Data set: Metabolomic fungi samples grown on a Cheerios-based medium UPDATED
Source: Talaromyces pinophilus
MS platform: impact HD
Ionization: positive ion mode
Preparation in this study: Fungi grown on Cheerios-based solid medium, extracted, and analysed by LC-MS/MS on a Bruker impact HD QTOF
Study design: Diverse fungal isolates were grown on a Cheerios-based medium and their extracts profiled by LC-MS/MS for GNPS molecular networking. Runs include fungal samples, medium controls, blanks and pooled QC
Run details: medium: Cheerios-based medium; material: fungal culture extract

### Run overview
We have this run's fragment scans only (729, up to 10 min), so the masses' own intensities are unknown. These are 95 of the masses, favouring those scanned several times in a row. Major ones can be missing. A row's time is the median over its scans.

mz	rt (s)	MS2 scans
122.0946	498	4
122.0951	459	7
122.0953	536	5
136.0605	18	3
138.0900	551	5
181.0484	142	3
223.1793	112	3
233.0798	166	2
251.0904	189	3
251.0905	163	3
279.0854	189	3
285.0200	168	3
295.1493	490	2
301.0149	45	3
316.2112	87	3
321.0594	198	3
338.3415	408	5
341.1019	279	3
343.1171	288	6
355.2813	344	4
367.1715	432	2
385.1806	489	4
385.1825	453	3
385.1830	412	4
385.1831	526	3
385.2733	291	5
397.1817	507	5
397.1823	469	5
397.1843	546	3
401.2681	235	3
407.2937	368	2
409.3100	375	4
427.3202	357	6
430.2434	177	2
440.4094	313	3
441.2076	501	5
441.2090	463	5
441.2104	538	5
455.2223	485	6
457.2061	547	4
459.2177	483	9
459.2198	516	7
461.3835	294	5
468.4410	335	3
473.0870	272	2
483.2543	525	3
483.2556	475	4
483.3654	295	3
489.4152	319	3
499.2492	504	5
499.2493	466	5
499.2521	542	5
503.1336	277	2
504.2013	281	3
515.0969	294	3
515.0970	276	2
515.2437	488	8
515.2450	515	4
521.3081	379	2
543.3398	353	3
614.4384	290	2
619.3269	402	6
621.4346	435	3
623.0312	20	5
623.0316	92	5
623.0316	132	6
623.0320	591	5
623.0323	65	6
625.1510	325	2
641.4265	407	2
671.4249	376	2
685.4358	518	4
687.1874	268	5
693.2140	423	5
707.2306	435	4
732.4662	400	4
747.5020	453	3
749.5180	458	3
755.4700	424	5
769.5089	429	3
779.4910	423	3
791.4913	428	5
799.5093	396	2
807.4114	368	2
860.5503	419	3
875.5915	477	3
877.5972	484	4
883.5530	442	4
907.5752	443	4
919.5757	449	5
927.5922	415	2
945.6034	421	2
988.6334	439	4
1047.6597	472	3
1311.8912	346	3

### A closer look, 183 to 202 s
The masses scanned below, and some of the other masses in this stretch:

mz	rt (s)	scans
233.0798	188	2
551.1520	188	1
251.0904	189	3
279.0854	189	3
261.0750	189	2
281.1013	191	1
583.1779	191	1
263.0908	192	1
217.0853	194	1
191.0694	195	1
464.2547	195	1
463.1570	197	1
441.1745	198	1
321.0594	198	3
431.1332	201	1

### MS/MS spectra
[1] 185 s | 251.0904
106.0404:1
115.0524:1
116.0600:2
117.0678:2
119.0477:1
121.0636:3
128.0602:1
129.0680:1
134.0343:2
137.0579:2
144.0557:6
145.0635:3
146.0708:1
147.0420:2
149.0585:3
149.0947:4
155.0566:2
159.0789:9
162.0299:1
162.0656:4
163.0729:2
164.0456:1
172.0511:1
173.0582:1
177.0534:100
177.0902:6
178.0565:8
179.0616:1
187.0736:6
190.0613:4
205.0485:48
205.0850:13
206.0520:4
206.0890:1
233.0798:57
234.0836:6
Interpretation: Likely formula C13H14O5 ([M+H]+, ion C13H15O5+). (p = 0.99). Likely class: Coumarins and derivatives.
Fragment ions:
  m/z 159.0789 C11H11O+ (C2H4O4 lost)
  m/z 177.0534 C10H9O3+ (C3H6O2 lost)
  m/z 177.0902 C11H13O2+ (C2H2O3 lost)
  m/z 187.0736 C12H11O2+ (CH2O2 + H2O lost)
  m/z 205.0485 C11H9O4+ (C2H6O lost)
  m/z 205.0850 C12H13O3+ (CH2O2 lost)
  m/z 233.0798 C13H13O4+ (H2O lost)

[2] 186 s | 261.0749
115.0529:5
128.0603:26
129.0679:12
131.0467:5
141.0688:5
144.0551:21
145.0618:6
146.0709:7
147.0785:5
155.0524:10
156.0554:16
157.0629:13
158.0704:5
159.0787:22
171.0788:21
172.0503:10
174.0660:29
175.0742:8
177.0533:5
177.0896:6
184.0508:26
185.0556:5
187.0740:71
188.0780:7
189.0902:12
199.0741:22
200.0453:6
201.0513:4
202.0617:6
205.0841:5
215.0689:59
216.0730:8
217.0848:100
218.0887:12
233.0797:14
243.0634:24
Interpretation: Likely formula C14H12O5 ([M+H]+, ion C14H13O5+). (p = 0.81).
Fragment ions:
  m/z 115.0529 C9H7+
  m/z 128.0603 C10H8+•
  m/z 141.0688 C11H9+
  m/z 144.0551 C10H8O+•
  m/z 147.0785 C10H11O+
  m/z 156.0554 C11H8O+•
  m/z 157.0629 C11H9O+
  m/z 159.0787 C11H11O+
  m/z 171.0788 C12H11O+ (C2H2O4 lost)
  m/z 174.0660 C11H10O2+•
  m/z 175.0742 C11H11O2+ (C3H2O3 lost)
  m/z 177.0533 C10H9O3+ (C4H4O2 lost)
  m/z 177.0896 C11H13O2+ (C3O3 lost)
  m/z 184.0508 C12H8O2+•
  m/z 187.0740 C12H11O2+ (C2H2O3 lost)
  m/z 189.0902 C12H13O2+ (C2O3 lost)
  m/z 199.0741 C13H11O2+ (CH2O3 lost)
  m/z 205.0841 C12H13O3+ (C2O2 lost)
  m/z 215.0689 C13H11O3+ (CH2O2 lost)
  m/z 217.0848 C13H13O3+ (CO2 lost)
  m/z 233.0797 C13H13O4+ (CO lost)
  m/z 243.0634 C14H11O4+ (H2O lost)

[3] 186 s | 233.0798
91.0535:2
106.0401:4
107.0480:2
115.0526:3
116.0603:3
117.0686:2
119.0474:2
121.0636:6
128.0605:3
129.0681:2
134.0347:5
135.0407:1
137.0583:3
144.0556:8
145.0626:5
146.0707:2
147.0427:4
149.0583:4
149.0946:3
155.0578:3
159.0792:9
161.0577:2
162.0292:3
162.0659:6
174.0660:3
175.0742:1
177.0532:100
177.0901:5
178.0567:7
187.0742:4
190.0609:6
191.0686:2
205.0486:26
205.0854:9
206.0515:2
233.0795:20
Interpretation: Comes out with scan 1, and together they fit one molecule, C13H14O5, as [M+H]+ there and [M+H-H2O]+ here. That would make the ion C13H13O4+.
Fragment ions:
  m/z 121.0636 C8H9O+
  m/z 159.0792 C11H11O+ (C2H2O3 lost)
  m/z 177.0532 C10H9O3+ (C3H4O lost)
  m/z 177.0901 C11H13O2+ (C2O2 lost)
  m/z 187.0742 C12H11O2+ (CH2O2 lost)
  m/z 205.0486 C11H9O4+ (C2H4 lost)
  m/z 205.0854 C12H13O3+ (CO lost)
  m/z 233.0795 C13H13O4+ precursor

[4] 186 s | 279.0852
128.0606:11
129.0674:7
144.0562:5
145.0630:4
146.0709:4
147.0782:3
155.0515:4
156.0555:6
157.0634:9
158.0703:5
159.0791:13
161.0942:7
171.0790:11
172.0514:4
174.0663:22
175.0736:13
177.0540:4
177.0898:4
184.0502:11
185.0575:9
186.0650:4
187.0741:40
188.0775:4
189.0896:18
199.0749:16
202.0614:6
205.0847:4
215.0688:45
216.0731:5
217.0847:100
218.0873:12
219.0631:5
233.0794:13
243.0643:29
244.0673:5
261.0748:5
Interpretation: Likely formula C14H14O6 ([M+H]+, ion C14H15O6+). (p = 0.95).
Fragment ions:
  m/z 128.0606 C10H8+•
  m/z 145.0630 C10H9O+
  m/z 157.0634 C11H9O+
  m/z 159.0791 C11H11O+
  m/z 161.0942 C11H13O+
  m/z 171.0790 C12H11O+
  m/z 174.0663 C11H10O2+•
  m/z 175.0736 C11H11O2+
  m/z 177.0540 C10H9O3+
  m/z 184.0502 C12H8O2+•
  m/z 185.0575 C12H9O2+ (C2H6O4 lost)
  m/z 187.0741 C12H11O2+ (C2H4O4 lost)
  m/z 189.0896 C12H13O2+ (C2H2O4 lost)
  m/z 199.0749 C13H11O2+ (CH4O4 lost)
  m/z 205.0847 C12H13O3+ (C2H2O3 lost)
  m/z 215.0688 C13H11O3+ (CH2O2 + H2O lost)
  m/z 217.0847 C13H13O3+ (CH2O3 lost)
  m/z 219.0631 C12H11O4+ (C2H4O2 lost)
  m/z 233.0794 C13H13O4+ (CH2O2 lost)
  m/z 243.0643 C14H11O4+ (2 H2O lost)
  m/z 261.0748 C14H13O5+ (H2O lost)

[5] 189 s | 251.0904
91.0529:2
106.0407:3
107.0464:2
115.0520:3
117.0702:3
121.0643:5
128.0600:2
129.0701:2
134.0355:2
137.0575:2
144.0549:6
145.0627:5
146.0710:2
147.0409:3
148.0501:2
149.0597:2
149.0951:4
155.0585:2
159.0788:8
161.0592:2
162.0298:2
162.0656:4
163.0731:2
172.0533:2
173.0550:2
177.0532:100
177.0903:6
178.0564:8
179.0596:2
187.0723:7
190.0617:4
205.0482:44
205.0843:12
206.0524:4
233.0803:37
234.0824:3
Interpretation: Likely formula C13H14O5 ([M+H]+, ion C13H15O5+). (p = 0.99).
Fragment ions:
  m/z 121.0643 C8H9O+
  m/z 145.0627 C10H9O+
  m/z 149.0951 C10H13O+
  m/z 159.0788 C11H11O+ (C2H4O4 lost)
  m/z 177.0532 C10H9O3+ (C3H6O2 lost)
  m/z 177.0903 C11H13O2+ (C2H2O3 lost)
  m/z 205.0482 C11H9O4+ (C2H6O lost)
  m/z 205.0843 C12H13O3+ (CH2O2 lost)
  m/z 233.0803 C13H13O4+ (H2O lost)

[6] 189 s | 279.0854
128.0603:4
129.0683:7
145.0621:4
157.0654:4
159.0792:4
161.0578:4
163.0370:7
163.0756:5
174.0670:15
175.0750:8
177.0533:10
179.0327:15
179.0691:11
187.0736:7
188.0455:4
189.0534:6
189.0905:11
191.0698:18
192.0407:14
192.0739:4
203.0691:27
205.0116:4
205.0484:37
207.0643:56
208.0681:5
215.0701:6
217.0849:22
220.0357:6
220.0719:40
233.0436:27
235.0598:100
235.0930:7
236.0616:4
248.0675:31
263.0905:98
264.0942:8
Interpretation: Likely formula C14H14O6 ([M+H]+, ion C14H15O6+). (p = 0.81).
Fragment ions:
  m/z 129.0683 C10H9+
  m/z 159.0792 C11H11O+
  m/z 163.0370 C9H7O3+
  m/z 174.0670 C11H10O2+•
  m/z 175.0750 C11H11O2+
  m/z 177.0533 C10H9O3+
  m/z 179.0327 C9H7O4+
  m/z 179.0691 C10H11O3+
  m/z 187.0736 C12H11O2+ (C2H4O4 lost)
  m/z 189.0534 C11H9O3+ (C3H6O3 lost)
  m/z 189.0905 C12H13O2+ (C2H2O4 lost)
  m/z 191.0698 C11H11O3+ (C3H4O3 lost)
  m/z 192.0407 C10H8O4+•
  m/z 203.0691 C12H11O3+ (C2H4O3 lost)
  m/z 205.0484 C11H9O4+ (C3H6O2 lost)
  m/z 207.0643 C11H11O4+ (C3H4O2 lost)
  m/z 215.0701 C13H11O3+ (CH2O2 + H2O lost)
  m/z 217.0849 C13H13O3+ (CH2O3 lost)
  m/z 220.0719 C12H12O4+•
  m/z 233.0436 C12H9O5+ (C2H6O lost)
  m/z 235.0598 C12H11O5+ (C2H4O lost)
  m/z 248.0675 C13H12O5+•

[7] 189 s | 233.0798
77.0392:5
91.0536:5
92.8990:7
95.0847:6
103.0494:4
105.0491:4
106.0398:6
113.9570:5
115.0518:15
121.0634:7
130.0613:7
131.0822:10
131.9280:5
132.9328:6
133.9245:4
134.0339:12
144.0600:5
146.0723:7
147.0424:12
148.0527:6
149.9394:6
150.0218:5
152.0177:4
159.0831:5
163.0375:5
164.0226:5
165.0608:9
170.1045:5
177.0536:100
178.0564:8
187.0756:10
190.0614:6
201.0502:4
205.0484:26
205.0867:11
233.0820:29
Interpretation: Comes out with scan 1, and together they fit one molecule, C13H14O5, as [M+H]+ there and [M+H-H2O]+ here. The ion is then C13H13O4+.
Fragment ions:
  m/z 91.0536 C7H7+
  m/z 121.0634 C8H9O+
  m/z 147.0424 C9H7O2+ (C4H6O2 lost)
  m/z 163.0375 C9H7O3+ (C4H6O lost)
  m/z 177.0536 C10H9O3+ (C3H4O lost)
  m/z 205.0484 C11H9O4+ (C2H4 lost)
  m/z 233.0820 C13H13O4+ precursor

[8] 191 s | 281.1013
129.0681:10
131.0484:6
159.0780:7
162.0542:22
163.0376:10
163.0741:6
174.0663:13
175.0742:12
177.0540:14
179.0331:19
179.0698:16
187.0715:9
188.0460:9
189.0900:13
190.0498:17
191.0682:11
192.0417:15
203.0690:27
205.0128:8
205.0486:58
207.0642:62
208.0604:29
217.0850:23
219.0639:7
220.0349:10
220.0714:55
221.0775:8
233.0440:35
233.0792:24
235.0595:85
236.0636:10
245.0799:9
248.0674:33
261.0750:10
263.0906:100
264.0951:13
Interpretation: Likely formula C14H16O6 ([M+H]+, ion C14H17O6+). (p = 0.98).
Fragment ions:
  m/z 129.0681 C10H9+
  m/z 131.0484 C9H7O+
  m/z 163.0376 C9H7O3+
  m/z 163.0741 C10H11O2+
  m/z 174.0663 C11H10O2+•
  m/z 175.0742 C11H11O2+
  m/z 177.0540 C10H9O3+
  m/z 179.0331 C9H7O4+
  m/z 179.0698 C10H11O3+
  m/z 189.0900 C12H13O2+ (C2H4O4 lost)
  m/z 191.0682 C11H11O3+ (C3H6O3 lost)
  m/z 203.0690 C12H11O3+ (C2H6O3 lost)
  m/z 205.0486 C11H9O4+ (C3H8O2 lost)
  m/z 207.0642 C11H11O4+ (C3H6O2 lost)
  m/z 217.0850 C13H13O3+ (CH2O2 + H2O lost)
  m/z 219.0639 C12H11O4+ (C2H6O2 lost)
  m/z 220.0714 C12H12O4+•
  m/z 233.0440 C12H9O5+
  m/z 233.0792 C13H13O4+ (CH4O2 lost)
  m/z 235.0595 C12H11O5+ (C2H6O lost)
  m/z 245.0799 C14H13O4+ (2 H2O lost)
  m/z 248.0674 C13H12O5+•
  m/z 263.0906 C14H15O5+ (H2O lost)

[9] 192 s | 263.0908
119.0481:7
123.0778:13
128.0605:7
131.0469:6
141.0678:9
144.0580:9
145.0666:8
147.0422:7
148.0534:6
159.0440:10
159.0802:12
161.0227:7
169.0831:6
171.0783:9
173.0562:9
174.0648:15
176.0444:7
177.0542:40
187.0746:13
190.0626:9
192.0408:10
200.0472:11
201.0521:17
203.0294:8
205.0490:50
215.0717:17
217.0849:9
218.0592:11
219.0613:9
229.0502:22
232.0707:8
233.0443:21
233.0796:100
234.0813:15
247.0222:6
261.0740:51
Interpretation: Elutes with scan 8, and together they fit one molecule, C14H16O6, as [M+H]+ there and [M+H-H2O]+ here. So this ion is probably C14H15O5+.
Fragment ions:
  m/z 119.0481 C8H7O+
  m/z 147.0422 C9H7O2+
  m/z 159.0802 C11H11O+
  m/z 161.0227 C9H5O3+
  m/z 171.0783 C12H11O+ (C2H4O4 lost)
  m/z 177.0542 C10H9O3+ (C4H6O2 lost)
  m/z 187.0746 C12H11O2+ (C2H4O3 lost)
  m/z 192.0408 C10H8O4+•
  m/z 201.0521 C12H9O3+ (C2H6O2 lost)
  m/z 205.0490 C11H9O4+ (C3H6O lost)
  m/z 217.0849 C13H13O3+ (CH2O2 lost)
  m/z 233.0443 C12H9O5+ (C2H6 lost)
  m/z 233.0796 C13H13O4+ (CH2O lost)

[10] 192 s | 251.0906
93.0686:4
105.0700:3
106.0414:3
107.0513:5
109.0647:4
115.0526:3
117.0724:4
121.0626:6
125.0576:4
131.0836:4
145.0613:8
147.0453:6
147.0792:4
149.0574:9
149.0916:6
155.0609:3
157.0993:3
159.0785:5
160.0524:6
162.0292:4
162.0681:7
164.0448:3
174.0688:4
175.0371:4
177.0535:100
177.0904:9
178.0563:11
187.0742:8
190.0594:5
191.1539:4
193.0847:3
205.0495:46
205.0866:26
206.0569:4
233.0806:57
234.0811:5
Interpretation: Ion formula C13H15O5+; adduct and structure open. Another ion of the same compound would help confirm this. (p = 0.96).
Fragment ions:
  m/z 93.0686 C7H9+
  m/z 109.0647 C7H9O+
  m/z 131.0836 C10H11+
  m/z 159.0785 C11H11O+ (C2H4O4 lost)
  m/z 177.0535 C10H9O3+ (C3H6O2 lost)
  m/z 177.0904 C11H13O2+ (C2H2O3 lost)
  m/z 187.0742 C12H11O2+ (CH2O2 + H2O lost)
  m/z 233.0806 C13H13O4+ (H2O lost)

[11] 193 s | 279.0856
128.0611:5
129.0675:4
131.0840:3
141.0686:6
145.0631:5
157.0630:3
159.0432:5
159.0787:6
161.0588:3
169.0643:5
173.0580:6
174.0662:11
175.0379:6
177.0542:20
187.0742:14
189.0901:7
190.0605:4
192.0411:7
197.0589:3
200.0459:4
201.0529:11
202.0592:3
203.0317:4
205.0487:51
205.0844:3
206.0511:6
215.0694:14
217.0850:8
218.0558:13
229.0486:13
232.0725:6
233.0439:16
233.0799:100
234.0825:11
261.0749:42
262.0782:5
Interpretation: Likely formula C14H14O6 ([M+H]+, ion C14H15O6+). (p = 0.93).
Fragment ions:
  m/z 141.0686 C11H9+
  m/z 145.0631 C10H9O+
  m/z 159.0432 C10H7O2+
  m/z 159.0787 C11H11O+
  m/z 169.0643 C12H9O+
  m/z 173.0580 C11H9O2+
  m/z 174.0662 C11H10O2+•
  m/z 175.0379 C10H7O3+
  m/z 177.0542 C10H9O3+
  m/z 187.0742 C12H11O2+ (C2H4O4 lost)
  m/z 189.0901 C12H13O2+ (C2H2O4 lost)
  m/z 201.0529 C12H9O3+ (C2H6O3 lost)
  m/z 205.0487 C11H9O4+ (C3H6O2 lost)
  m/z 215.0694 C13H11O3+ (CH2O2 + H2O lost)
  m/z 217.0850 C13H13O3+ (CH2O3 lost)
  m/z 218.0558 C12H10O4+•
  m/z 229.0486 C13H9O4+
  m/z 233.0439 C12H9O5+ (C2H6O lost)
  m/z 233.0799 C13H13O4+ (CH2O2 lost)
  m/z 261.0749 C14H13O5+ (H2O lost)

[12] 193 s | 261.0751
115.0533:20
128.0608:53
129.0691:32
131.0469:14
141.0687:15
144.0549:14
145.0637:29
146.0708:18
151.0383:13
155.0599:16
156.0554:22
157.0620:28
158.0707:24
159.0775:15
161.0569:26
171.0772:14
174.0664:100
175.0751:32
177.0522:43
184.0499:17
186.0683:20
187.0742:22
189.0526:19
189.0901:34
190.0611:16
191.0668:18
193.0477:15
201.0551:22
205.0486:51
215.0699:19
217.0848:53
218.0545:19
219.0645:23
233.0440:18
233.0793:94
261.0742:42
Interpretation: Comes out with scan 4, and together they fit one molecule, C14H14O6, as [M+H]+ there and [M+H-H2O]+ here. So this ion is probably C14H13O5+.
Fragment ions:
  m/z 115.0533 C9H7+
  m/z 128.0608 C10H8+•
  m/z 129.0691 C10H9+
  m/z 141.0687 C11H9+
  m/z 145.0637 C10H9O+
  m/z 146.0708 C10H10O+•
  m/z 151.0383 C8H7O3+
  m/z 156.0554 C11H8O+•
  m/z 158.0707 C11H10O+•
  m/z 174.0664 C11H10O2+•
  m/z 175.0751 C11H11O2+ (C3H2O3 lost)
  m/z 184.0499 C12H8O2+•
  m/z 187.0742 C12H11O2+ (C2H2O3 lost)
  m/z 189.0526 C11H9O3+ (C3H4O2 lost)
  m/z 189.0901 C12H13O2+ (C2O3 lost)
  m/z 190.0611 C11H10O3+•
  m/z 193.0477 C10H9O4+ (C4H4O lost)
  m/z 205.0486 C11H9O4+ (C3H4O lost)
  m/z 215.0699 C13H11O3+ (CH2O2 lost)
  m/z 217.0848 C13H13O3+ (CO2 lost)
  m/z 218.0545 C12H10O4+•
  m/z 219.0645 C12H11O4+ (C2H2O lost)
  m/z 233.0440 C12H9O5+ (C2H4 lost)
  m/z 233.0793 C13H13O4+ (CO lost)
  m/z 261.0742 C14H13O5+ precursor

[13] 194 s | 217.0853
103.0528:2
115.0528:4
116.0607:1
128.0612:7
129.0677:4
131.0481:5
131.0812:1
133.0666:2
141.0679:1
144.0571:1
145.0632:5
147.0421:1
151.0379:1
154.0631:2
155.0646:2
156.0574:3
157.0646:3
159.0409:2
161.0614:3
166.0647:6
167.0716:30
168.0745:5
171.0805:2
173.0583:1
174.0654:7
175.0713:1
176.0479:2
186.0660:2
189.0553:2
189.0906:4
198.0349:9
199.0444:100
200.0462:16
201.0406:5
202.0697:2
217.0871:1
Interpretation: Ion formula probably C13H13O3+. Some main peaks are unassigned, so the spectrum may be mixed.

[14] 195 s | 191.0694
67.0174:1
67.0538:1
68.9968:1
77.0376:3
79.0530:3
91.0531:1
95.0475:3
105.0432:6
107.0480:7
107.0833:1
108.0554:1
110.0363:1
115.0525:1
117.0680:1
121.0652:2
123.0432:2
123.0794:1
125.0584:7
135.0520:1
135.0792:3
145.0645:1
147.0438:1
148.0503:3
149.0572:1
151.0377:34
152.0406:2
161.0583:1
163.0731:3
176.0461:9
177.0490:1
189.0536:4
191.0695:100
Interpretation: Ion formula C11H11O3+; adduct and structure open. (p = 1.00).
Fragment ions:
  m/z 77.0376 C6H5+
  m/z 79.0530 C6H7+
  m/z 95.0475 C6H7O+ (C5H4O2 lost)
  m/z 107.0480 C7H7O+ (C4H4O2 lost)
  m/z 125.0584 C7H9O2+ (C4H2O lost)
  m/z 135.0792 C9H11O+ (C2O2 lost)
  m/z 151.0377 C8H7O3+ (C3H4 lost)
  m/z 176.0461 C10H8O3+•
  m/z 191.0695 C11H11O3+ precursor

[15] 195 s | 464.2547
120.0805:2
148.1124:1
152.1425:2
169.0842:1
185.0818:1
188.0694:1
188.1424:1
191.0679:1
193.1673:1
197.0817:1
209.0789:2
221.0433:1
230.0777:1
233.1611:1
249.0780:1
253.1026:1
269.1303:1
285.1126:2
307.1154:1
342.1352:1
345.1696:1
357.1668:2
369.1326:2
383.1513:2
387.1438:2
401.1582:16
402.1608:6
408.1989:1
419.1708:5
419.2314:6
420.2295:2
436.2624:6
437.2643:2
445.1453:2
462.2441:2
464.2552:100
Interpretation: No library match. No formula scored well. Mass differences fit CH3NO to 419.2314. Fragments with one fitting formula: 152.1425 C10H18N+, 120.0805 C8H10N+.

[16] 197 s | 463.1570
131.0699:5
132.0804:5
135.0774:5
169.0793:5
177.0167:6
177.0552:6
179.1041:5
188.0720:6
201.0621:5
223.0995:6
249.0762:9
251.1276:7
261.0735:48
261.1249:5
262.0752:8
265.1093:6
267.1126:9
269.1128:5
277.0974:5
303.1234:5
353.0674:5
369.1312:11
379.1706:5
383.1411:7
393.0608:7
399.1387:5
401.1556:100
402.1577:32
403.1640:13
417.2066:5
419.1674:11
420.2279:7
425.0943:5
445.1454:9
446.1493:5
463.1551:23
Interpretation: Likely formula C21H28O10 ([M+Na]+, ion C21H28NaO10+). Another ion of the same compound would help confirm this. (p = 0.79).
Fragment ions:
  m/z 131.0699 C6H11O3+
  m/z 135.0774 C7H12NaO+
  m/z 177.0167 C9H5O4+
  m/z 179.1041 C9H16NaO2+
  m/z 251.1276 C14H19O4+
  m/z 261.0735 C14H13O5+
  m/z 261.1249 C19H17O+
  m/z 269.1128 C15H18NaO3+
  m/z 369.1312 C21H21O6+
  m/z 399.1387 C20H24NaO7+ (CH2O2 + H2O lost)
  m/z 401.1556 C20H26NaO7+ (CH2O3 lost)
  m/z 419.1674 C20H28NaO8+ (CO2 lost)
  m/z 445.1454 C21H26NaO9+ (H2O lost)
  m/z 463.1551 C21H28NaO10+ precursor

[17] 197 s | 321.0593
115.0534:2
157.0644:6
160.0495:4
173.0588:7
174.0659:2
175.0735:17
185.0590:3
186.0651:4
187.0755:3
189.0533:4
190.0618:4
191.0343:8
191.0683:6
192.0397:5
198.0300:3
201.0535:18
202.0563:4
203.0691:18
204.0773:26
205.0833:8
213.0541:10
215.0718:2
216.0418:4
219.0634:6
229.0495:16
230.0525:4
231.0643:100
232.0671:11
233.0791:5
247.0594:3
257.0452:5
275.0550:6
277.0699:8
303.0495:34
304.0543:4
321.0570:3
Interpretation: Tentatively alternarian acid, COc1cc(O)c(C(=O)O)c(-c2c(C)cc(C(=O)O)oc2=O)c1 or a related isomer (C15H12O8, [M+H]+). (p = 0.50).
Fragment ions:
  m/z 157.0644 C11H9O+
  m/z 173.0588 C11H9O2+
  m/z 175.0735 C11H11O2+
  m/z 191.0683 C11H11O3+
  m/z 201.0535 C12H9O3+
  m/z 203.0691 C12H11O3+
  m/z 204.0773 C12H12O3+•
  m/z 213.0541 C13H9O3+
  m/z 219.0634 C12H11O4+
  m/z 231.0643 C13H11O4+ (C2H2O4 lost)
  m/z 233.0791 C13H13O4+ (C2O4 lost)
  m/z 277.0699 C14H13O6+ (CO2 lost)
  m/z 303.0495 C15H11O7+ (H2O lost)
  m/z 321.0570 C15H13O8+ precursor

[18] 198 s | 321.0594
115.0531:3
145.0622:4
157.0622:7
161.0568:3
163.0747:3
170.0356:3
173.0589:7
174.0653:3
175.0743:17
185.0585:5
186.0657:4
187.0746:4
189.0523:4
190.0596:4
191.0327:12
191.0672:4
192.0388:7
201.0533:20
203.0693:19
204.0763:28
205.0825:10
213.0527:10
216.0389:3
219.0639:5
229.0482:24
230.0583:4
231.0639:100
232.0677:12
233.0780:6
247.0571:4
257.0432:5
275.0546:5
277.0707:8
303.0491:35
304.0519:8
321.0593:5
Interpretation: Tentatively alternarian acid, COc1cc(O)c(C(=O)O)c(-c2c(C)cc(C(=O)O)oc2=O)c1 or a related isomer (C15H12O8, [M+H]+). (p = 0.50).
Fragment ions:
  m/z 173.0589 C11H9O2+
  m/z 175.0743 C11H11O2+
  m/z 185.0585 C12H9O2+
  m/z 187.0746 C12H11O2+
  m/z 189.0523 C11H9O3+
  m/z 191.0327 C10H7O4+
  m/z 201.0533 C12H9O3+
  m/z 203.0693 C12H11O3+
  m/z 204.0763 C12H12O3+•
  m/z 213.0527 C13H9O3+
  m/z 219.0639 C12H11O4+
  m/z 229.0482 C13H9O4+ (C2H4O4 lost)
  m/z 231.0639 C13H11O4+ (C2H2O4 lost)
  m/z 233.0780 C13H13O4+ (C2O4 lost)
  m/z 257.0432 C14H9O5+ (CH2O2 + H2O lost)
  m/z 275.0546 C14H11O6+ (CH2O2 lost)
  m/z 303.0491 C15H11O7+ (H2O lost)
  m/z 321.0593 C15H13O8+ precursor

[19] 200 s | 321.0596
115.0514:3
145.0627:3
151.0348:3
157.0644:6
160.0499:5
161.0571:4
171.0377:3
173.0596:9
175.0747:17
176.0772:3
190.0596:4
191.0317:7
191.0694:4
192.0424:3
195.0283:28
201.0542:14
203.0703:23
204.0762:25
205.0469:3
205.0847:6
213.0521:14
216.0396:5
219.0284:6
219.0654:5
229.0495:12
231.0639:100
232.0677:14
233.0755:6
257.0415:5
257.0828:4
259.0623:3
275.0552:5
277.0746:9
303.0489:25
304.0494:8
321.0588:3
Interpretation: Likely formula C15H12O8 ([M+H]+, ion C15H13O8+). (p = 0.85).
Fragment ions:
  m/z 157.0644 C11H9O+
  m/z 173.0596 C11H9O2+
  m/z 175.0747 C11H11O2+
  m/z 191.0317 C10H7O4+
  m/z 195.0283 C9H7O5+
  m/z 201.0542 C12H9O3+
  m/z 204.0762 C12H12O3+•
  m/z 205.0847 C12H13O3+
  m/z 213.0521 C13H9O3+
  m/z 219.0284 C11H7O5+
  m/z 231.0639 C13H11O4+ (C2H2O4 lost)
  m/z 257.0415 C14H9O5+ (CH2O2 + H2O lost)
  m/z 303.0489 C15H11O7+ (H2O lost)
  m/z 321.0588 C15H13O8+ precursor

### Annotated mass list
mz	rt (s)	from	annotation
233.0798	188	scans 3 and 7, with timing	probably [M+H-H2O]+ of the molecule that gives 251.0904 (C13H14O5)
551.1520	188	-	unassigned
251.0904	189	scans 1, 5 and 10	probably C13H14O5 [M+H]+
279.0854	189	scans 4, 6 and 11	probably C14H14O6 [M+H]+
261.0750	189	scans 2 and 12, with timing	probably [M+H-H2O]+ of the molecule that gives 279.0854 (C14H14O6)
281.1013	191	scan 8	probably C14H16O6 [M+H]+
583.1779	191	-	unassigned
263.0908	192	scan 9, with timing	probably [M+H-H2O]+ of the molecule that gives 281.1013 (C14H16O6)
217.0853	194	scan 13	tentatively C13H13O3+ (the spectrum may be mixed)
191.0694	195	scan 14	C11H11O3+
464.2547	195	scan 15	unassigned
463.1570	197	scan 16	probably C21H28O10 [M+Na]+
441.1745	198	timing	probably [M+H]+ of the molecule that gives 463.1570 (C21H28O10)
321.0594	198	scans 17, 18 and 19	tentatively alternarian acid or an isomer, C15H12O8 [M+H]+
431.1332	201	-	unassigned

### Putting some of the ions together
- At 189 s, 2 masses probably come from one molecule, C13H14O5: 251.0904 [M+H]+ and 233.0798 [M+H-H2O]+.
- At 189 s, 2 masses probably come from one molecule, C14H14O6: 279.0854 [M+H]+ and 261.0750 [M+H-H2O]+.
- At 191 s, 2 masses probably come from one molecule, C14H16O6: 281.1013 [M+H]+ and 263.0908 [M+H-H2O]+.
- At 197 s, 2 masses probably come from one molecule, C21H28O10: 463.1570 [M+Na]+ and 441.1745 [M+H]+.